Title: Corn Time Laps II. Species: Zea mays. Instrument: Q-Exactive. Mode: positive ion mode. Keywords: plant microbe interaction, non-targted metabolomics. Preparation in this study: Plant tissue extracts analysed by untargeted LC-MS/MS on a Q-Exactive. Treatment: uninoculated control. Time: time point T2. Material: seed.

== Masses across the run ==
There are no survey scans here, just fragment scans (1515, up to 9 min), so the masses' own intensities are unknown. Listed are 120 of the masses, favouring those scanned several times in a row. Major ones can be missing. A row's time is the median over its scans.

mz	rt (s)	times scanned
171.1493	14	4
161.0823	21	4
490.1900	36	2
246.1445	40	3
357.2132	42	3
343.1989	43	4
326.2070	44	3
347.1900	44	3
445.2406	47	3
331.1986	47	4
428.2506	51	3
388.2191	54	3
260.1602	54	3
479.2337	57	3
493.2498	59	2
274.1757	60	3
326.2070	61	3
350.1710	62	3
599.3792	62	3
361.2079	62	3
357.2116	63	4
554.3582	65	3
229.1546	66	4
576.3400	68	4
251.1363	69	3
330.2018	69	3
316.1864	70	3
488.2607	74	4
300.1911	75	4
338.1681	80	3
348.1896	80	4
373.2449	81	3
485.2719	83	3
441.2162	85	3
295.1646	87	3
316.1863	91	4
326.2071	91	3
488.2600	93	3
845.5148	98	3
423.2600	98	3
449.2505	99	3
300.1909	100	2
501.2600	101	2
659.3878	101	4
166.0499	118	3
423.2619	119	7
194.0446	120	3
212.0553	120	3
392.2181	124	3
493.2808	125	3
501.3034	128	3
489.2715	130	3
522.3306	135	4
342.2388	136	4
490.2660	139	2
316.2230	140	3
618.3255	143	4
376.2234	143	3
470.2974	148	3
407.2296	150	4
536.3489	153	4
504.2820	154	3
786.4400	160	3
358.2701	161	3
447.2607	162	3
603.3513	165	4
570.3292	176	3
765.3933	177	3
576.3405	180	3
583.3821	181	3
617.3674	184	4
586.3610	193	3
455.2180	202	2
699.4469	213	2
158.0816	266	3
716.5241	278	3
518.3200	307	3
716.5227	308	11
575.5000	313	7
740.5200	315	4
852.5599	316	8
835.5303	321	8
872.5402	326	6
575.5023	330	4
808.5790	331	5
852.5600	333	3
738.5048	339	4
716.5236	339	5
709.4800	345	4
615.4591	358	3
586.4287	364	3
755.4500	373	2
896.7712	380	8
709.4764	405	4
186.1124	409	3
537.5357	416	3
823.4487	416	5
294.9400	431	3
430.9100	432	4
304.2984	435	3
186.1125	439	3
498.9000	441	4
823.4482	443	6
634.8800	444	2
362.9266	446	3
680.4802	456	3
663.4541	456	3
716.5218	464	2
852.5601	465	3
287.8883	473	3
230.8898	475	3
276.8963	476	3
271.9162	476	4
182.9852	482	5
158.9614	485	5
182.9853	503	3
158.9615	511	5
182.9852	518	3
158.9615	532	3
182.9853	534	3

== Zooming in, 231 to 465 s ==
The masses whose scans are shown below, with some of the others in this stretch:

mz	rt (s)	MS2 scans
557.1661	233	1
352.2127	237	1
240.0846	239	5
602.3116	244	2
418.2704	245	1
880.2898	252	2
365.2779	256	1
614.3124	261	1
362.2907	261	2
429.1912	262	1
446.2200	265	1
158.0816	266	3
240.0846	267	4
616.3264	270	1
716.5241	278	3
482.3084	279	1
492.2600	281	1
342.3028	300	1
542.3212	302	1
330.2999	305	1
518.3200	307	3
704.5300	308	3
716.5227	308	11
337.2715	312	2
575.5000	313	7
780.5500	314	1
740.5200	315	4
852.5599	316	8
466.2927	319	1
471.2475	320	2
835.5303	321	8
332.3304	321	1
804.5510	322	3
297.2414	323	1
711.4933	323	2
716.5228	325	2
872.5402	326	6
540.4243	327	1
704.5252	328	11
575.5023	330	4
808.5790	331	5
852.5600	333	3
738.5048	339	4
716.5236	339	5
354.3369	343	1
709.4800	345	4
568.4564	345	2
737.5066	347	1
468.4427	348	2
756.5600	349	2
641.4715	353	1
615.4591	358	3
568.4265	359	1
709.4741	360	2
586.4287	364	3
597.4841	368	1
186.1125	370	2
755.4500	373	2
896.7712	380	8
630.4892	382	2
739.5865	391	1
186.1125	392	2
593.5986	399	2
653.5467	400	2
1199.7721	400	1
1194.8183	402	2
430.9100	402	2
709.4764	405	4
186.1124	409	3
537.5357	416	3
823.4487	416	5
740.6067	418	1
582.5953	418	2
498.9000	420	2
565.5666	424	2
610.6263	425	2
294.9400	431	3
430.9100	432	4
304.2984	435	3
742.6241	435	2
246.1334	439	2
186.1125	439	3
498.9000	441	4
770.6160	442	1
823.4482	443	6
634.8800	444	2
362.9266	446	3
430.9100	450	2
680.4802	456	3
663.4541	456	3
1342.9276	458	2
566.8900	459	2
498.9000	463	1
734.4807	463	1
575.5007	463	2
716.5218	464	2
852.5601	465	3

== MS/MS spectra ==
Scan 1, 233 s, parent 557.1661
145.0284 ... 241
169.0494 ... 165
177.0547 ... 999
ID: Composition C28H29O12+; not identified further. Likely class: Cinnamic acids and derivatives.
Assigned peaks:
- 145.0284 = C9H5O2+
- 169.0494 = C8H9O4+
- 177.0547 = C10H9O3+

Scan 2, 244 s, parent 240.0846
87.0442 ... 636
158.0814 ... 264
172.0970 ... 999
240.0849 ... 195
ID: Likely formula C9H15NO5 ([M+Na]+, ion C9H15NNaO5+). Likely class: Carboxylic acids and derivatives. This ion alone may not settle the call.
Assigned peaks:
- 87.0442 = C4H7O2+
- 158.0814 = C7H12NO3+ loss of C2H3NaO2
- 172.0970 = C8H14NO3+ loss of CHNaO2
- 240.0849 = C9H15NNaO5+ precursor

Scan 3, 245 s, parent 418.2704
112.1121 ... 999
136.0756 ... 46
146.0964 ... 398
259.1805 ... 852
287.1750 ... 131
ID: Ion formula probably C23H36N3O4+.
Assigned peaks:
- 112.1121 = C7H14N+
- 136.0756 = C8H10NO+
- 146.0964 = C10H12N+
- 259.1805 = C16H23N2O+
- 287.1750 = C17H23N2O2+

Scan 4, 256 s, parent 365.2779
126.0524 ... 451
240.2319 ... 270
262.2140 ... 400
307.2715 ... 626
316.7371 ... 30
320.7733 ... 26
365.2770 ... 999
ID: [M+Na]+ of C19H38N2O3: Lauramidopropyl betaine, CCCCCCCCCCCC(=O)NCCC[N+](C)(C)CC(=O)[O-], or an isomer much like it.
Assigned peaks:
- 126.0524 = C4H9NNaO2+
- 240.2319 = C15H30NO+
- 262.2140 = C15H29NNaO+
- 307.2715 = C17H36N2NaO+ loss of C2H2O2
- 365.2770 = C19H38N2NaO3+ precursor

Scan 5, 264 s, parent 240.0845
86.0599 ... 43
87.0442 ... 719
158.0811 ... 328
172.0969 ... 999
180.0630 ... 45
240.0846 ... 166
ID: Likely formula C9H15NO5 ([M+Na]+, ion C9H15NNaO5+). This ion alone may not settle the call.
Assigned peaks:
- 86.0599 = C4H8NO+
- 87.0442 = C4H7O2+
- 158.0811 = C7H12NO3+ loss of C2H3NaO2
- 172.0969 = C8H14NO3+ loss of CHNaO2
- 180.0630 = C7H11NNaO3+ loss of C2H4O2
- 240.0846 = C9H15NNaO5+ precursor

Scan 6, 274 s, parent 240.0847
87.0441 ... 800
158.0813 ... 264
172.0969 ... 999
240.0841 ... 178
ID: Likely formula C9H15NO5 ([M+Na]+, ion C9H15NNaO5+). Likely class: Carboxylic acids and derivatives. This ion alone may not settle the call.
Assigned peaks:
- 87.0441 = C4H7O2+
- 158.0813 = C7H12NO3+ loss of C2H3NaO2
- 172.0969 = C8H14NO3+ loss of CHNaO2
- 240.0841 = C9H15NNaO5+ precursor

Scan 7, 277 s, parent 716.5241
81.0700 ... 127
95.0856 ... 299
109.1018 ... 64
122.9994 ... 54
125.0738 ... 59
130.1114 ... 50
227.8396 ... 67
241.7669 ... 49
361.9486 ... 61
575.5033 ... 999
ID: [M+H]+ of PE 34:2, C39H74NO8P (rule-based lipid annotation).
Assigned peaks:
- 81.0700 = C6H9+
- 95.0856 = C7H11+
- 109.1018 = C8H13+
- 575.5033 = C37H67O4+

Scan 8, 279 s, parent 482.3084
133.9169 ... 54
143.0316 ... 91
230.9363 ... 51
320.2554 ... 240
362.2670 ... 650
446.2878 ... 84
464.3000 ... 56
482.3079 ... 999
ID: Composition C24H45NNaO7+; not identified further. This ion alone may not settle the call.
Assigned peaks:
- 143.0316 = C4H8NaO4+
- 320.2554 = C18H35NNaO2+
- 362.2670 = C20H37NNaO3+
- 464.3000 = C24H43NNaO6+ loss of H2O
- 482.3079 = C24H45NNaO7+ precursor

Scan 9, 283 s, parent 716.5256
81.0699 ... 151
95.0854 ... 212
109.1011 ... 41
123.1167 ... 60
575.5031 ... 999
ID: Level 3: PE 34:2 | C39H74NO8P | [M+H]+. Only the total of carbons and double bonds is known.
Assigned peaks:
- 81.0699 = C6H9+
- 95.0854 = C7H11+
- 109.1011 = C8H13+
- 123.1167 = C9H15+
- 575.5031 = C37H67O4+

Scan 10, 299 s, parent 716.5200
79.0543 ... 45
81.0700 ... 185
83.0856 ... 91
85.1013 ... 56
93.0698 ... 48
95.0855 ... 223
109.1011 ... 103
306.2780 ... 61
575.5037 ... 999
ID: Lipid: PE 34:2 (C39H74NO8P, [M+H]+). Only the total of carbons and double bonds is known.
Assigned peaks:
- 79.0543 = C6H7+
- 81.0700 = C6H9+
- 83.0856 = C6H11+
- 85.1013 = C6H13+
- 93.0698 = C7H9+
- 95.0855 = C7H11+
- 109.1011 = C8H13+
- 306.2780 = C20H36NO+
- 575.5037 = C37H67O4+

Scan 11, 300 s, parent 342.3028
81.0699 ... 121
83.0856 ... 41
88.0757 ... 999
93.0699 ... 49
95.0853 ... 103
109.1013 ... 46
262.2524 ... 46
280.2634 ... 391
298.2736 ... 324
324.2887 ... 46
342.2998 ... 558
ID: By mass alone: 95.0853 C7H11+, 88.0757 C4H10NO+, 81.0699 C6H9+. No confident formula. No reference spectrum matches.

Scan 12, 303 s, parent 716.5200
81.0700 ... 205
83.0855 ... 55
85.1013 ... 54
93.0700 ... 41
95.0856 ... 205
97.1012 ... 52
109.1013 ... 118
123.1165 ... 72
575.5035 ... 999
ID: [M+H]+ of PE 34:2, C39H74NO8P (rule-based lipid annotation).
Assigned peaks:
- 81.0700 = C6H9+
- 83.0855 = C6H11+
- 85.1013 = C6H13+
- 93.0700 = C7H9+
- 95.0856 = C7H11+
- 97.1012 = C7H13+
- 109.1013 = C8H13+
- 123.1165 = C9H15+
- 575.5035 = C37H67O4+

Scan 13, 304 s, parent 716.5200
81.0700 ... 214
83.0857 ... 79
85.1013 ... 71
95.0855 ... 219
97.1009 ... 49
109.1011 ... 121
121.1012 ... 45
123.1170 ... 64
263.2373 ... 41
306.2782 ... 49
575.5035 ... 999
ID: phosphatidylethanolamine; PE 34:2; C39H74NO8P; [M+H]+. Sum composition; the individual chains are not resolved.
Assigned peaks:
- 81.0700 = C6H9+
- 83.0857 = C6H11+
- 85.1013 = C6H13+
- 95.0855 = C7H11+
- 97.1009 = C7H13+
- 109.1011 = C8H13+
- 121.1012 = C9H13+
- 123.1170 = C9H15+
- 263.2373 = C18H31O+
- 306.2782 = C20H36NO+
- 575.5035 = C37H67O4+

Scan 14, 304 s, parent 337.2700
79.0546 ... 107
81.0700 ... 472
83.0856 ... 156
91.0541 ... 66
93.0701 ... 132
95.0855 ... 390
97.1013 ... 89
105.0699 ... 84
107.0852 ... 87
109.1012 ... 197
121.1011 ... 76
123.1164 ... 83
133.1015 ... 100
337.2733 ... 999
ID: Composition C19H38NaO3+; not identified further. Possibly formed in the source.
Assigned peaks:
- 79.0546 = C6H7+
- 81.0700 = C6H9+
- 83.0856 = C6H11+
- 91.0541 = C7H7+
- 93.0701 = C7H9+
- 95.0855 = C7H11+
- 97.1013 = C7H13+
- 105.0699 = C8H9+
- 107.0852 = C8H11+
- 109.1012 = C8H13+
- 121.1011 = C9H13+
- 123.1164 = C9H15+
- 133.1015 = C10H13+
- 337.2733 = C19H38NaO3+ precursor

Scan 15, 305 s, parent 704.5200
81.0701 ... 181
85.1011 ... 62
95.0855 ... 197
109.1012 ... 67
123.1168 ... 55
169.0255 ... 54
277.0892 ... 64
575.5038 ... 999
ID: Composition C38H75NO8P+; not identified further.
Assigned peaks:
- 81.0701 = C6H9+
- 85.1011 = C6H13+
- 95.0855 = C7H11+
- 109.1012 = C8H13+
- 123.1168 = C9H15+
- 169.0255 = C4H10O5P+
- 575.5038 = C37H67O4+

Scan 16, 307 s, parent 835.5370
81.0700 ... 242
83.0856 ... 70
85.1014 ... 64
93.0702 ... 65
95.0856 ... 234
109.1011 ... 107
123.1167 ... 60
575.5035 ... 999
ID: Likely formula C43H79O13P ([M+H]+, ion C43H80O13P+).
Assigned peaks:
- 81.0700 = C6H9+
- 83.0856 = C6H11+
- 85.1014 = C6H13+
- 93.0702 = C7H9+
- 95.0856 = C7H11+
- 109.1011 = C8H13+
- 123.1167 = C9H15+
- 575.5035 = C37H67O4+

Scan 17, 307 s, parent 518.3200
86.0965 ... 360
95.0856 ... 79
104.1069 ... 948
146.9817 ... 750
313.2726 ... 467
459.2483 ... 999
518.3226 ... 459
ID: C24H50NO7P, seen as [M+Na]+: LPC 16:0.
Assigned peaks:
- 86.0965 = C5H12N+
- 95.0856 = C7H11+
- 104.1069 = C5H14NO+
- 146.9817 = C2H5NaO4P+
- 313.2726 = C19H37O3+
- 459.2483 = C21H41NaO7P+ loss of C3H9N
- 518.3226 = C24H50NNaO7P+ precursor

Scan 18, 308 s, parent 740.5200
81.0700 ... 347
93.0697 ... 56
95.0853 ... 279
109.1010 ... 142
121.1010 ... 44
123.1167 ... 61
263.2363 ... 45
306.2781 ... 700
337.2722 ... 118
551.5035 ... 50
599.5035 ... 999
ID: [M+H]+ of PE 36:4, C41H74NO8P (rule-based lipid annotation). Sum composition; the individual chains are not resolved.
Assigned peaks:
- 81.0700 = C6H9+
- 93.0697 = C7H9+
- 95.0853 = C7H11+
- 109.1010 = C8H13+
- 121.1010 = C9H13+
- 123.1167 = C9H15+
- 263.2363 = C18H31O+
- 306.2781 = C20H36NO+
- 337.2722 = C21H37O3+
- 551.5035 = C35H67O4+
- 599.5035 = C39H67O4+

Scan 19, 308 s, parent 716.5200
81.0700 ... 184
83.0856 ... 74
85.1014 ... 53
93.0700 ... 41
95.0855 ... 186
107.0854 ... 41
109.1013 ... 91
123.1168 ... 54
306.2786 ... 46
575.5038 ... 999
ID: phosphatidylethanolamine; PE 34:2; C39H74NO8P; [M+H]+. Sum composition; the individual chains are not resolved.
Assigned peaks:
- 81.0700 = C6H9+
- 83.0856 = C6H11+
- 85.1014 = C6H13+
- 93.0700 = C7H9+
- 95.0855 = C7H11+
- 107.0854 = C8H11+
- 109.1013 = C8H13+
- 123.1168 = C9H15+
- 306.2786 = C20H36NO+
- 575.5038 = C37H67O4+

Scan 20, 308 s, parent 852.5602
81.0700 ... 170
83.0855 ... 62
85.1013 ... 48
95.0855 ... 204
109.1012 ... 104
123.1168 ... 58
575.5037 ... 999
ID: [M+NH4]+ of PI 34:2, C43H79O13P (rule-based lipid annotation). Only the total of carbons and double bonds is known.
Assigned peaks:
- 81.0700 = C6H9+
- 83.0855 = C6H11+
- 85.1013 = C6H13+
- 95.0855 = C7H11+
- 109.1012 = C8H13+
- 123.1168 = C9H15+
- 575.5037 = C37H67O4+

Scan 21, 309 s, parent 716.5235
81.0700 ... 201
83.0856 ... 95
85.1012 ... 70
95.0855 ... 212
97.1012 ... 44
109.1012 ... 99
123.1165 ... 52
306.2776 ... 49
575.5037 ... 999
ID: phosphatidylethanolamine; PE 34:2; C39H74NO8P; [M+H]+.
Assigned peaks:
- 81.0700 = C6H9+
- 83.0856 = C6H11+
- 85.1012 = C6H13+
- 95.0855 = C7H11+
- 97.1012 = C7H13+
- 109.1012 = C8H13+
- 123.1165 = C9H15+
- 306.2776 = C20H36NO+
- 575.5037 = C37H67O4+

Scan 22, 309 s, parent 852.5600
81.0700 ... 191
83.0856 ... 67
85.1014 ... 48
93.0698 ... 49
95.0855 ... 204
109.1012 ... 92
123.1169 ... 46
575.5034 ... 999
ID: phosphatidylinositol; PI 34:2; C43H79O13P; [M+NH4]+.
Assigned peaks:
- 81.0700 = C6H9+
- 83.0856 = C6H11+
- 85.1014 = C6H13+
- 93.0698 = C7H9+
- 95.0855 = C7H11+
- 109.1012 = C8H13+
- 123.1169 = C9H15+
- 575.5034 = C37H67O4+

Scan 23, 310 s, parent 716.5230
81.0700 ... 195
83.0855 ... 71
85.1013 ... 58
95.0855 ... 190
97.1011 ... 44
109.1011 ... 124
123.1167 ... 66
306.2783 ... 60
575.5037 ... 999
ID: phosphatidylethanolamine; PE 34:2; C39H74NO8P; [M+H]+.
Assigned peaks:
- 81.0700 = C6H9+
- 83.0855 = C6H11+
- 85.1013 = C6H13+
- 95.0855 = C7H11+
- 97.1011 = C7H13+
- 109.1011 = C8H13+
- 123.1167 = C9H15+
- 306.2783 = C20H36NO+
- 575.5037 = C37H67O4+

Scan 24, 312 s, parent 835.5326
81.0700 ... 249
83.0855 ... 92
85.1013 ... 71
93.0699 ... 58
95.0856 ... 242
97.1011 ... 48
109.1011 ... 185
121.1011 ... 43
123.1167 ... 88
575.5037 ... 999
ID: Likely formula C43H79O13P ([M+H]+, ion C43H80O13P+).
Assigned peaks:
- 81.0700 = C6H9+
- 83.0855 = C6H11+
- 85.1013 = C6H13+
- 93.0699 = C7H9+
- 95.0856 = C7H11+
- 97.1011 = C7H13+
- 109.1011 = C8H13+
- 121.1011 = C9H13+
- 123.1167 = C9H15+
- 575.5037 = C37H67O4+

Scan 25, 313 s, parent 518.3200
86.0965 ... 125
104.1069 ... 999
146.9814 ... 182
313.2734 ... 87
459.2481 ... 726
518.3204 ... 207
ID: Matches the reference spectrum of LPC 16:0: C24H50NO7P, ion [M+Na]+.
Assigned peaks:
- 86.0965 = C5H12N+
- 104.1069 = C5H14NO+
- 146.9814 = C2H5NaO4P+
- 313.2734 = C19H37O3+
- 459.2481 = C21H41NaO7P+ loss of C3H9N
- 518.3204 = C24H50NNaO7P+ precursor

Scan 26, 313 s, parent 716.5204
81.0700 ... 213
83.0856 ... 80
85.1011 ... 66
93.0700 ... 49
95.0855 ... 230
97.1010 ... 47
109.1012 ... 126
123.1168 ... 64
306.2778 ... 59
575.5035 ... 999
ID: Level 3: PE 34:2 | C39H74NO8P | [M+H]+.
Assigned peaks:
- 81.0700 = C6H9+
- 83.0856 = C6H11+
- 85.1011 = C6H13+
- 93.0700 = C7H9+
- 95.0855 = C7H11+
- 97.1010 = C7H13+
- 109.1012 = C8H13+
- 123.1168 = C9H15+
- 306.2778 = C20H36NO+
- 575.5035 = C37H67O4+

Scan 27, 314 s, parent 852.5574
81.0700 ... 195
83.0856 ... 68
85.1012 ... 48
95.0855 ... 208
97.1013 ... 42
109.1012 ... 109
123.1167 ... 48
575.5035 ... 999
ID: Fragments are those of a phosphatidylinositol. Mass fits PI 34:2, C43H79O13P, as [M+NH4]+. Only the total of carbons and double bonds is known.
Assigned peaks:
- 81.0700 = C6H9+
- 83.0856 = C6H11+
- 85.1012 = C6H13+
- 95.0855 = C7H11+
- 97.1013 = C7H13+
- 109.1012 = C8H13+
- 123.1167 = C9H15+
- 575.5035 = C37H67O4+

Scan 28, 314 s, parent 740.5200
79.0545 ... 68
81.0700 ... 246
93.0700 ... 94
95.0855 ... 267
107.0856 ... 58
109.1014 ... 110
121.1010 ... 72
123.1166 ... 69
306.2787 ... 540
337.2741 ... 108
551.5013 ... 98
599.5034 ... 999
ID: PE 36:4, C41H74NO8P, [M+H]+; phosphatidylethanolamine by its class-specific fragments.
Assigned peaks:
- 79.0545 = C6H7+
- 81.0700 = C6H9+
- 93.0700 = C7H9+
- 95.0855 = C7H11+
- 107.0856 = C8H11+
- 109.1014 = C8H13+
- 121.1010 = C9H13+
- 123.1166 = C9H15+
- 306.2787 = C20H36NO+
- 337.2741 = C21H37O3+
- 551.5013 = C35H67O4+
- 599.5034 = C39H67O4+

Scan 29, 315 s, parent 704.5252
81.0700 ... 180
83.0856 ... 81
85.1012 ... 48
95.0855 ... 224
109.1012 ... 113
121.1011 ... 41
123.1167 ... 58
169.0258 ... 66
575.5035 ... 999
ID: Composition C38H75NO8P+; not identified further.
Assigned peaks:
- 81.0700 = C6H9+
- 83.0856 = C6H11+
- 85.1012 = C6H13+
- 95.0855 = C7H11+
- 109.1012 = C8H13+
- 121.1011 = C9H13+
- 123.1167 = C9H15+
- 169.0258 = C4H10O5P+
- 575.5035 = C37H67O4+

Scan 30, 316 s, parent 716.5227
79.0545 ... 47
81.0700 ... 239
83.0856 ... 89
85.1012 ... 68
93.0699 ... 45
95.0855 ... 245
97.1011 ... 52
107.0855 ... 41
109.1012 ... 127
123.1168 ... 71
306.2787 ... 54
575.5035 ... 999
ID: Level 3: PE 34:2 | C39H74NO8P | [M+H]+. Only the total of carbons and double bonds is known.
Assigned peaks:
- 79.0545 = C6H7+
- 81.0700 = C6H9+
- 83.0856 = C6H11+
- 85.1012 = C6H13+
- 93.0699 = C7H9+
- 95.0855 = C7H11+
- 97.1011 = C7H13+
- 107.0855 = C8H11+
- 109.1012 = C8H13+
- 123.1168 = C9H15+
- 306.2787 = C20H36NO+
- 575.5035 = C37H67O4+

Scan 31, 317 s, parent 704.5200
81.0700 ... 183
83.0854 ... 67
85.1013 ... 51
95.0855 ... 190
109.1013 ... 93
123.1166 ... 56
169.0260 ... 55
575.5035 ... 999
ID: Composition C38H75NO8P+; not identified further.
Assigned peaks:
- 81.0700 = C6H9+
- 83.0854 = C6H11+
- 85.1013 = C6H13+
- 95.0855 = C7H11+
- 109.1013 = C8H13+
- 123.1166 = C9H15+
- 169.0260 = C4H10O5P+
- 575.5035 = C37H67O4+

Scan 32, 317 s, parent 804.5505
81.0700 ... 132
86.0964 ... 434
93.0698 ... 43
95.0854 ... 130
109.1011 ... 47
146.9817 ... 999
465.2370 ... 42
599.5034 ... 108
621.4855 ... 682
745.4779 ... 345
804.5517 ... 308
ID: Composition C44H80NNaO8P+; not identified further. Likely class: Glycerophospholipids.
Assigned peaks:
- 81.0700 = C6H9+
- 86.0964 = C5H12N+
- 93.0698 = C7H9+
- 95.0854 = C7H11+
- 109.1011 = C8H13+
- 146.9817 = C2H5NaO4P+
- 465.2370 = C23H39NaO6P+
- 745.4779 = C41H71NaO8P+ loss of C3H9N
- 804.5517 = C44H80NNaO8P+ precursor

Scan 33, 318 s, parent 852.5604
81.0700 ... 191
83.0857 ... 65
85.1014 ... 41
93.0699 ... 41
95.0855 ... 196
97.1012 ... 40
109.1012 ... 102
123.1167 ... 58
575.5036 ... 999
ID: Lipid: PI 34:2 (C43H79O13P, [M+NH4]+). Only the total of carbons and double bonds is known.
Assigned peaks:
- 81.0700 = C6H9+
- 83.0857 = C6H11+
- 85.1014 = C6H13+
- 93.0699 = C7H9+
- 95.0855 = C7H11+
- 97.1012 = C7H13+
- 109.1012 = C8H13+
- 123.1167 = C9H15+
- 575.5036 = C37H67O4+

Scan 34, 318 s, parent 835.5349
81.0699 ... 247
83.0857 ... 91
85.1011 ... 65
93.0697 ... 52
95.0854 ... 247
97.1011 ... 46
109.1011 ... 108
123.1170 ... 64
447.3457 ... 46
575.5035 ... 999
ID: Likely formula C43H79O13P ([M+H]+, ion C43H80O13P+).
Assigned peaks:
- 81.0699 = C6H9+
- 83.0857 = C6H11+
- 85.1011 = C6H13+
- 93.0697 = C7H9+
- 95.0854 = C7H11+
- 97.1011 = C7H13+
- 109.1011 = C8H13+
- 123.1170 = C9H15+
- 447.3457 = C28H47O4+
- 575.5035 = C37H67O4+

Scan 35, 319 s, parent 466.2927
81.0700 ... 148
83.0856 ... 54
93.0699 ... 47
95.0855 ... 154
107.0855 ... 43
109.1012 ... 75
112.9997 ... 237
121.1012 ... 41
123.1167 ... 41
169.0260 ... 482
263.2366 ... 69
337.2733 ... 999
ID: [M+NH4]+ of C22H41O7P; a weak lead is CCCCCC=CCC=CCCCCCCCC(=O)OCC(O)COP(=O)(O)OC or something close to it.
Assigned peaks:
- 81.0700 = C6H9+
- 83.0856 = C6H11+
- 93.0699 = C7H9+
- 95.0855 = C7H11+
- 107.0855 = C8H11+
- 109.1012 = C8H13+
- 112.9997 = CH6O4P+
- 121.1012 = C9H13+
- 123.1167 = C9H15+
- 169.0260 = C4H10O5P+
- 263.2366 = C18H31O+
- 337.2733 = C21H37O3+

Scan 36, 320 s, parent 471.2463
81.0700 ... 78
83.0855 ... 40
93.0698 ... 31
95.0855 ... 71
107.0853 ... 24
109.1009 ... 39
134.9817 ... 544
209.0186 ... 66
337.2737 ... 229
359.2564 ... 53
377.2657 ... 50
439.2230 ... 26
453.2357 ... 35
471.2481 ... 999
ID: Elutes with scan 35, and together they fit one molecule, C22H41O7P, as [M+NH4]+ there and [M+Na]+ here. So this ion is probably C22H41NaO7P+.
Chance of each structure for C22H41O7P [M+Na]+:
- CCCCCC=CCC=CCCCCCCCC(=O)OCC(O)COP(=O)(O)OC: 0.43
- CCCCCC=CCC=CCCCCCCCC(=O)OC(CO)COP(=O)(O)OC (in silico): 0.06
- none of these: 0.51
Assigned peaks:
- 81.0700 = C6H9+
- 83.0855 = C6H11+
- 93.0698 = C7H9+
- 95.0855 = C7H11+
- 107.0853 = C8H11+
- 109.1009 = C8H13+
- 134.9817 = CH5NaO4P+
- 209.0186 = C4H11NaO6P+
- 337.2737 = C21H37O3+
- 359.2564 = C21H36NaO3+
- 377.2657 = C21H38NaO4+ loss of CH3O3P
- 439.2230 = C21H37NaO6P+ loss of CH4O
- 453.2357 = C22H39NaO6P+ loss of H2O
- 471.2481 = C22H41NaO7P+ precursor

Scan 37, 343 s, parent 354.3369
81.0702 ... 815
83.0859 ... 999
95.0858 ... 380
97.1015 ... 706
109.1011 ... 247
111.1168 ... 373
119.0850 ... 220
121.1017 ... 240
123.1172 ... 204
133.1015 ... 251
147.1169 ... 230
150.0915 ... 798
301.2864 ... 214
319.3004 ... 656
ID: Composition C22H44NO2+; not identified further.
Chance of each structure for C22H43NO2 [M+H]+:
- N-hydroxydocos-13-enamide, CCCCCCCCC=CCCCCCCCCCCCC(=O)NO: 0.06
- none of these: 0.94
Assigned peaks:
- 81.0702 = C6H9+
- 83.0859 = C6H11+
- 95.0858 = C7H11+
- 97.1015 = C7H13+
- 109.1011 = C8H13+
- 111.1168 = C8H15+
- 119.0850 = C9H11+
- 121.1017 = C9H13+
- 123.1172 = C9H15+
- 133.1015 = C10H13+
- 147.1169 = C11H15+
- 319.3004 = C22H39O+ loss of H2O + NH3

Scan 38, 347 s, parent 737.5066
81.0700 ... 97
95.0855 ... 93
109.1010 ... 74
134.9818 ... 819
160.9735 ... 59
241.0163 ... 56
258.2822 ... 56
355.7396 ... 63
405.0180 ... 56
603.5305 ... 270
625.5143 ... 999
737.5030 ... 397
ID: Ion formula probably C40H75NaO8P+. Likely class: Glycerophospholipids.
Chance of each structure for C40H75O8P [M+Na]+:
- CCCCCCCCC=CCCCCCCCC(=O)OCC(COP(=O)(O)OC)OC(=O)CCCCCCCC=CCCCCCCCC: 0.15
- CCCCCC=CCC=CCCCCCCCCCC(=O)OC(COC(=O)CCCCCCCCCCCCCCC)COP(=O)(O)OC: 0.12
- CCCCCCCC=CCCCCCCCC(=O)OCC(COP(=O)(O)OC)OC(=O)CCCCCCCC=CCCCCCCCCC: 0.08
- CCCCCC=CCC=CCCCCCCCCCCCC(=O)OC(COC(=O)CCCCCCCCCCCCC)COP(=O)(O)OC: 0.05
- CCCC=CCC=CCCCCCCCC(=O)OC(COC(=O)CCCCCCCCCCCCCCCCCCC)COP(=O)(O)OC: 0.03
- none of these: 0.57
Assigned peaks:
- 81.0700 = C6H9+
- 95.0855 = C7H11+
- 109.1010 = C8H13+
- 134.9818 = CH5NaO4P+
- 603.5305 = C37H72NaO4+
- 737.5030 = C40H75NaO8P+ precursor

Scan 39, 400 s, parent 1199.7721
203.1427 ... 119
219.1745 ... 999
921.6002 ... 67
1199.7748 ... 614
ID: Tentatively Antioxidant 1010, CC(C)(C)c1cc(CCC(=O)OCC(COC(=O)CCc2cc(C(C)(C)C)c(O)c(C(C)(C)C)c2)(COC(=O)CCc2cc(C(C)(C)C)c(O)c(C(C)(C)C)c2)COC(=O)CCc2cc(C(C)(C)C)c(O)c(C(C)(C)C)c2)cc(C(C)(C)C)c1O (C73H108O12, [M+Na]+).
Chance of each structure for C73H108O12 [M+Na]+:
- Antioxidant 1010, CC(C)(C)c1cc(CCC(=O)OCC(COC(=O)CCc2cc(C(C)(C)C)c(O)c(C(C)(C)C)c2)(COC(=O)CCc2cc(C(C)(C)C)c(O)c(C(C)(C)C)c2)COC(=O)CCc2cc(C(C)(C)C)c(O)c(C(C)(C)C)c2)cc(C(C)(C)C)c1O: 0.66
- none of these: 0.34
Assigned peaks:
- 203.1427 = C14H19O+
- 219.1745 = C15H23O+
- 921.6002 = C60H82NaO6+
- 1199.7748 = C73H108NaO12+ precursor

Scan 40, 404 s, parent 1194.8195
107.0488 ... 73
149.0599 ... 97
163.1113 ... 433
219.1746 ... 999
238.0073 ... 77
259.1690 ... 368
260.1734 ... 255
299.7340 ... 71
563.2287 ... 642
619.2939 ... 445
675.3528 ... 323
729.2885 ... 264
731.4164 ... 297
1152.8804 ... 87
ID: Elutes with scan 39, and together they fit one molecule, C73H108O12, as [M+Na]+ there and [M+NH4]+ here. Likely Antioxidant 1010, CC(C)(C)c1cc(CCC(=O)OCC(COC(=O)CCc2cc(C(C)(C)C)c(O)c(C(C)(C)C)c2)(COC(=O)CCc2cc(C(C)(C)C)c(O)c(C(C)(C)C)c2)COC(=O)CCc2cc(C(C)(C)C)c(O)c(C(C)(C)C)c2)cc(C(C)(C)C)c1O (C73H108O12, [M+NH4]+). This ion alone may not settle the call.
Assigned peaks:
- 107.0488 = C7H7O+ hydroxybenzyl
- 149.0599 = C9H9O2+
- 163.1113 = C11H15O+
- 219.1746 = C15H23O+ from *Cc1cc(C(C)(C)C)c(O)c(C(C)(C)C)c1
- 259.1690 = C17H23O2+
- 675.3528 = C40H51O9+
- 729.2885 = C41H45O12+
- 731.4164 = C44H59O9+

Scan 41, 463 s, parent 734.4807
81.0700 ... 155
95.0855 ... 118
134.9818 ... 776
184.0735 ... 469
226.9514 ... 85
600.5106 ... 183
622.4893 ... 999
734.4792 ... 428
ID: By mass alone: 95.0855 C7H11+, 81.0700 C6H9+. No confident formula. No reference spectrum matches.

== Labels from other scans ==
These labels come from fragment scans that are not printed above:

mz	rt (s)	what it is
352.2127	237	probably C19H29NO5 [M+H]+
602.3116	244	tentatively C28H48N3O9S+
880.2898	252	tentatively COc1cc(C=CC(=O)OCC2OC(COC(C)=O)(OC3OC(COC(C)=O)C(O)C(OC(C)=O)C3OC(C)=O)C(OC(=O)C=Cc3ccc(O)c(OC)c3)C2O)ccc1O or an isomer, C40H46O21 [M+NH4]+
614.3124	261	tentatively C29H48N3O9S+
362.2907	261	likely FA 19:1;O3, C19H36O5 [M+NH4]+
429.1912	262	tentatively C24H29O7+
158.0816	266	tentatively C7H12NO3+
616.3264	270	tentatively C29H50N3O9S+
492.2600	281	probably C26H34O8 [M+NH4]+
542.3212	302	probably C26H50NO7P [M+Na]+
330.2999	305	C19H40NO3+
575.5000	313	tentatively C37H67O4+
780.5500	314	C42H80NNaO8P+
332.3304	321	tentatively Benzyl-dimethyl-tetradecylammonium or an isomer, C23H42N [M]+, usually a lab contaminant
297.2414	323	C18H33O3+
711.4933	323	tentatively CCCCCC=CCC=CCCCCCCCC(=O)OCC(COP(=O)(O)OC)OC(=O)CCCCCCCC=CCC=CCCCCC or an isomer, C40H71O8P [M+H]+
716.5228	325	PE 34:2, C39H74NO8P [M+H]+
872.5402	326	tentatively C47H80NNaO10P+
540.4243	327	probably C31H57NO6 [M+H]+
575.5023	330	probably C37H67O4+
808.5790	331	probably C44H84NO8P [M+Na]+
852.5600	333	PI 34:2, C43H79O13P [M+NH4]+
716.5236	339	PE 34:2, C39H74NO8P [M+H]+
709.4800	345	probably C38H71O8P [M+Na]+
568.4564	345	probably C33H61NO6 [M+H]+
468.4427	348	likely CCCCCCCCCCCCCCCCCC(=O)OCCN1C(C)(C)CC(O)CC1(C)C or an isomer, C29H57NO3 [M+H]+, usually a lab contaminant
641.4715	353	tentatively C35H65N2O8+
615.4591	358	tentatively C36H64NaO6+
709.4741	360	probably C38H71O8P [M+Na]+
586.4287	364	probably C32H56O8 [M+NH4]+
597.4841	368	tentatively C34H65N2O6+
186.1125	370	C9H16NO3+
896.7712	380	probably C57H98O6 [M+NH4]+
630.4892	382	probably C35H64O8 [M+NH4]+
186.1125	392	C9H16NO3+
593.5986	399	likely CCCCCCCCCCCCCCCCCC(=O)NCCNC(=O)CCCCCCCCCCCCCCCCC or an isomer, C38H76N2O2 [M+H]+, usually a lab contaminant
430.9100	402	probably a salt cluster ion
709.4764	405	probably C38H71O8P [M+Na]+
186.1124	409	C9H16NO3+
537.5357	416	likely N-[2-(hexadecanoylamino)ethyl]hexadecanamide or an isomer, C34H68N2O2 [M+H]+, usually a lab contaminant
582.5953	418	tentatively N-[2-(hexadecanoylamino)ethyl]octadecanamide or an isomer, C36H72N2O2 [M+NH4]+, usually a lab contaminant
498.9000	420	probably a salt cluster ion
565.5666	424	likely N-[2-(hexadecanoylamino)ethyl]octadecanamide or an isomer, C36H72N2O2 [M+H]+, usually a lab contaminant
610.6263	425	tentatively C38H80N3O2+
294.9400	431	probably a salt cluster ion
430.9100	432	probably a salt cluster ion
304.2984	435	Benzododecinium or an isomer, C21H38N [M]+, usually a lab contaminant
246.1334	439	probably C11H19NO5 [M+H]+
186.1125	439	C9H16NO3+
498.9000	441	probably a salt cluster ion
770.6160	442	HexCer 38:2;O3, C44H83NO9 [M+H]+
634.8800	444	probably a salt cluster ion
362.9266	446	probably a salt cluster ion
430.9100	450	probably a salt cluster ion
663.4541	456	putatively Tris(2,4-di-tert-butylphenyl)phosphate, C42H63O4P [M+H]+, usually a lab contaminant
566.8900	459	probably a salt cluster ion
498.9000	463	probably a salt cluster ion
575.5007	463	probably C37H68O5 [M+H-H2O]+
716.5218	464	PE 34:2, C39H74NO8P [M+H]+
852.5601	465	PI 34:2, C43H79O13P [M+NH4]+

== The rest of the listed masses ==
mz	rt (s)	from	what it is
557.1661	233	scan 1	C28H29O12+
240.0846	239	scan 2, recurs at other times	probably C9H15NO5 [M+Na]+ (perhaps background, or a peak's tail)
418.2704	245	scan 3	tentatively C23H36N3O4+
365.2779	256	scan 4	Lauramidopropyl betaine or an isomer, C19H38N2O3 [M+Na]+, usually a lab contaminant
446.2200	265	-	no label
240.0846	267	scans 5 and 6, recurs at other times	probably C9H15NO5 [M+Na]+ (perhaps background, or a peak's tail)
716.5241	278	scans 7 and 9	PE 34:2, C39H74NO8P [M+H]+
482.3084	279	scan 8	probably C24H45NNaO7+
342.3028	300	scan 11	no label
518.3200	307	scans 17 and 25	putatively LPC 16:0, C24H50NO7P [M+Na]+
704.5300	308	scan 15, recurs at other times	C38H75NO8P+ (perhaps background, or a peak's tail)
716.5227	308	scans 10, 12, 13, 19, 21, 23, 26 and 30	PE 34:2, C39H74NO8P [M+H]+
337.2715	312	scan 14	probably C19H38NaO3+
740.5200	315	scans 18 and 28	PE 36:4, C41H74NO8P [M+H]+
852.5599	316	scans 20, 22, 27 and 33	PI 34:2, C43H79O13P [M+NH4]+
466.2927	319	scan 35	tentatively CCCCCC=CCC=CCCCCCCCC(=O)OCC(O)COP(=O)(O)OC or an isomer, C22H41O7P [M+NH4]+
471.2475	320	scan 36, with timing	probably [M+Na]+ of the molecule that gives 466.2927 (tentatively CCCCCC=CCC=CCCCCCCCC(=O)OCC(O)COP(=O)(O)OC or an isomer)
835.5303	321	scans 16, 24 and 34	probably C43H79O13P [M+H]+
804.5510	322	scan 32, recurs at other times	C44H80NNaO8P+ (perhaps background, or a peak's tail)
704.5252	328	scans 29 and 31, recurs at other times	C38H75NO8P+ (perhaps background, or a peak's tail)
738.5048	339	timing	probably [M+Na]+ of the molecule that gives 716.5236 (PE 34:2)
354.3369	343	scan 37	C22H44NO2+
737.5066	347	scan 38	tentatively C40H75NaO8P+
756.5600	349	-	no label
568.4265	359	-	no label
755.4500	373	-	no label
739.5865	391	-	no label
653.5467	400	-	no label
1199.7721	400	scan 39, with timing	probably [M+Na]+ of the molecule that gives 1194.8183 (likely Antioxidant 1010), usually a lab contaminant
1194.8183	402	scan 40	likely Antioxidant 1010, C73H108O12 [M+NH4]+, usually a lab contaminant
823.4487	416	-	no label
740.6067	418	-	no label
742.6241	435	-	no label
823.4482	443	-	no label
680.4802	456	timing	probably [M+NH4]+ of the molecule that gives 663.4541 (putatively Tris(2,4-di-tert-butylphenyl)phosphate), usually a lab contaminant
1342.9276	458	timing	probably [2M+NH4]+ of the molecule that gives 663.4541 (putatively Tris(2,4-di-tert-butylphenyl)phosphate), usually a lab contaminant
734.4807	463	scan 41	no label

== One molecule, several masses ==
- At 319 s, 2 masses probably come from one molecule, tentatively CCCCCC=CCC=CCCCCCCCC(=O)OCC(O)COP(=O)(O)OC or an isomer (C22H41O7P): 466.2927 [M+NH4]+ and 471.2475 [M+Na]+.
- At 339 s, 2 masses probably come from one molecule, PE 34:2 (C39H74NO8P): 716.5236 [M+H]+ and 738.5048 [M+Na]+.
- At 402 s, 2 masses probably come from one molecule, likely Antioxidant 1010 (C73H108O12), usually a lab contaminant: 1194.8183 [M+NH4]+ and 1199.7721 [M+Na]+.
- At 456 s, 3 masses probably come from one molecule, putatively Tris(2,4-di-tert-butylphenyl)phosphate (C42H63O4P), usually a lab contaminant: 663.4541 [M+H]+, 680.4802 [M+NH4]+ and 1342.9276 [2M+NH4]+.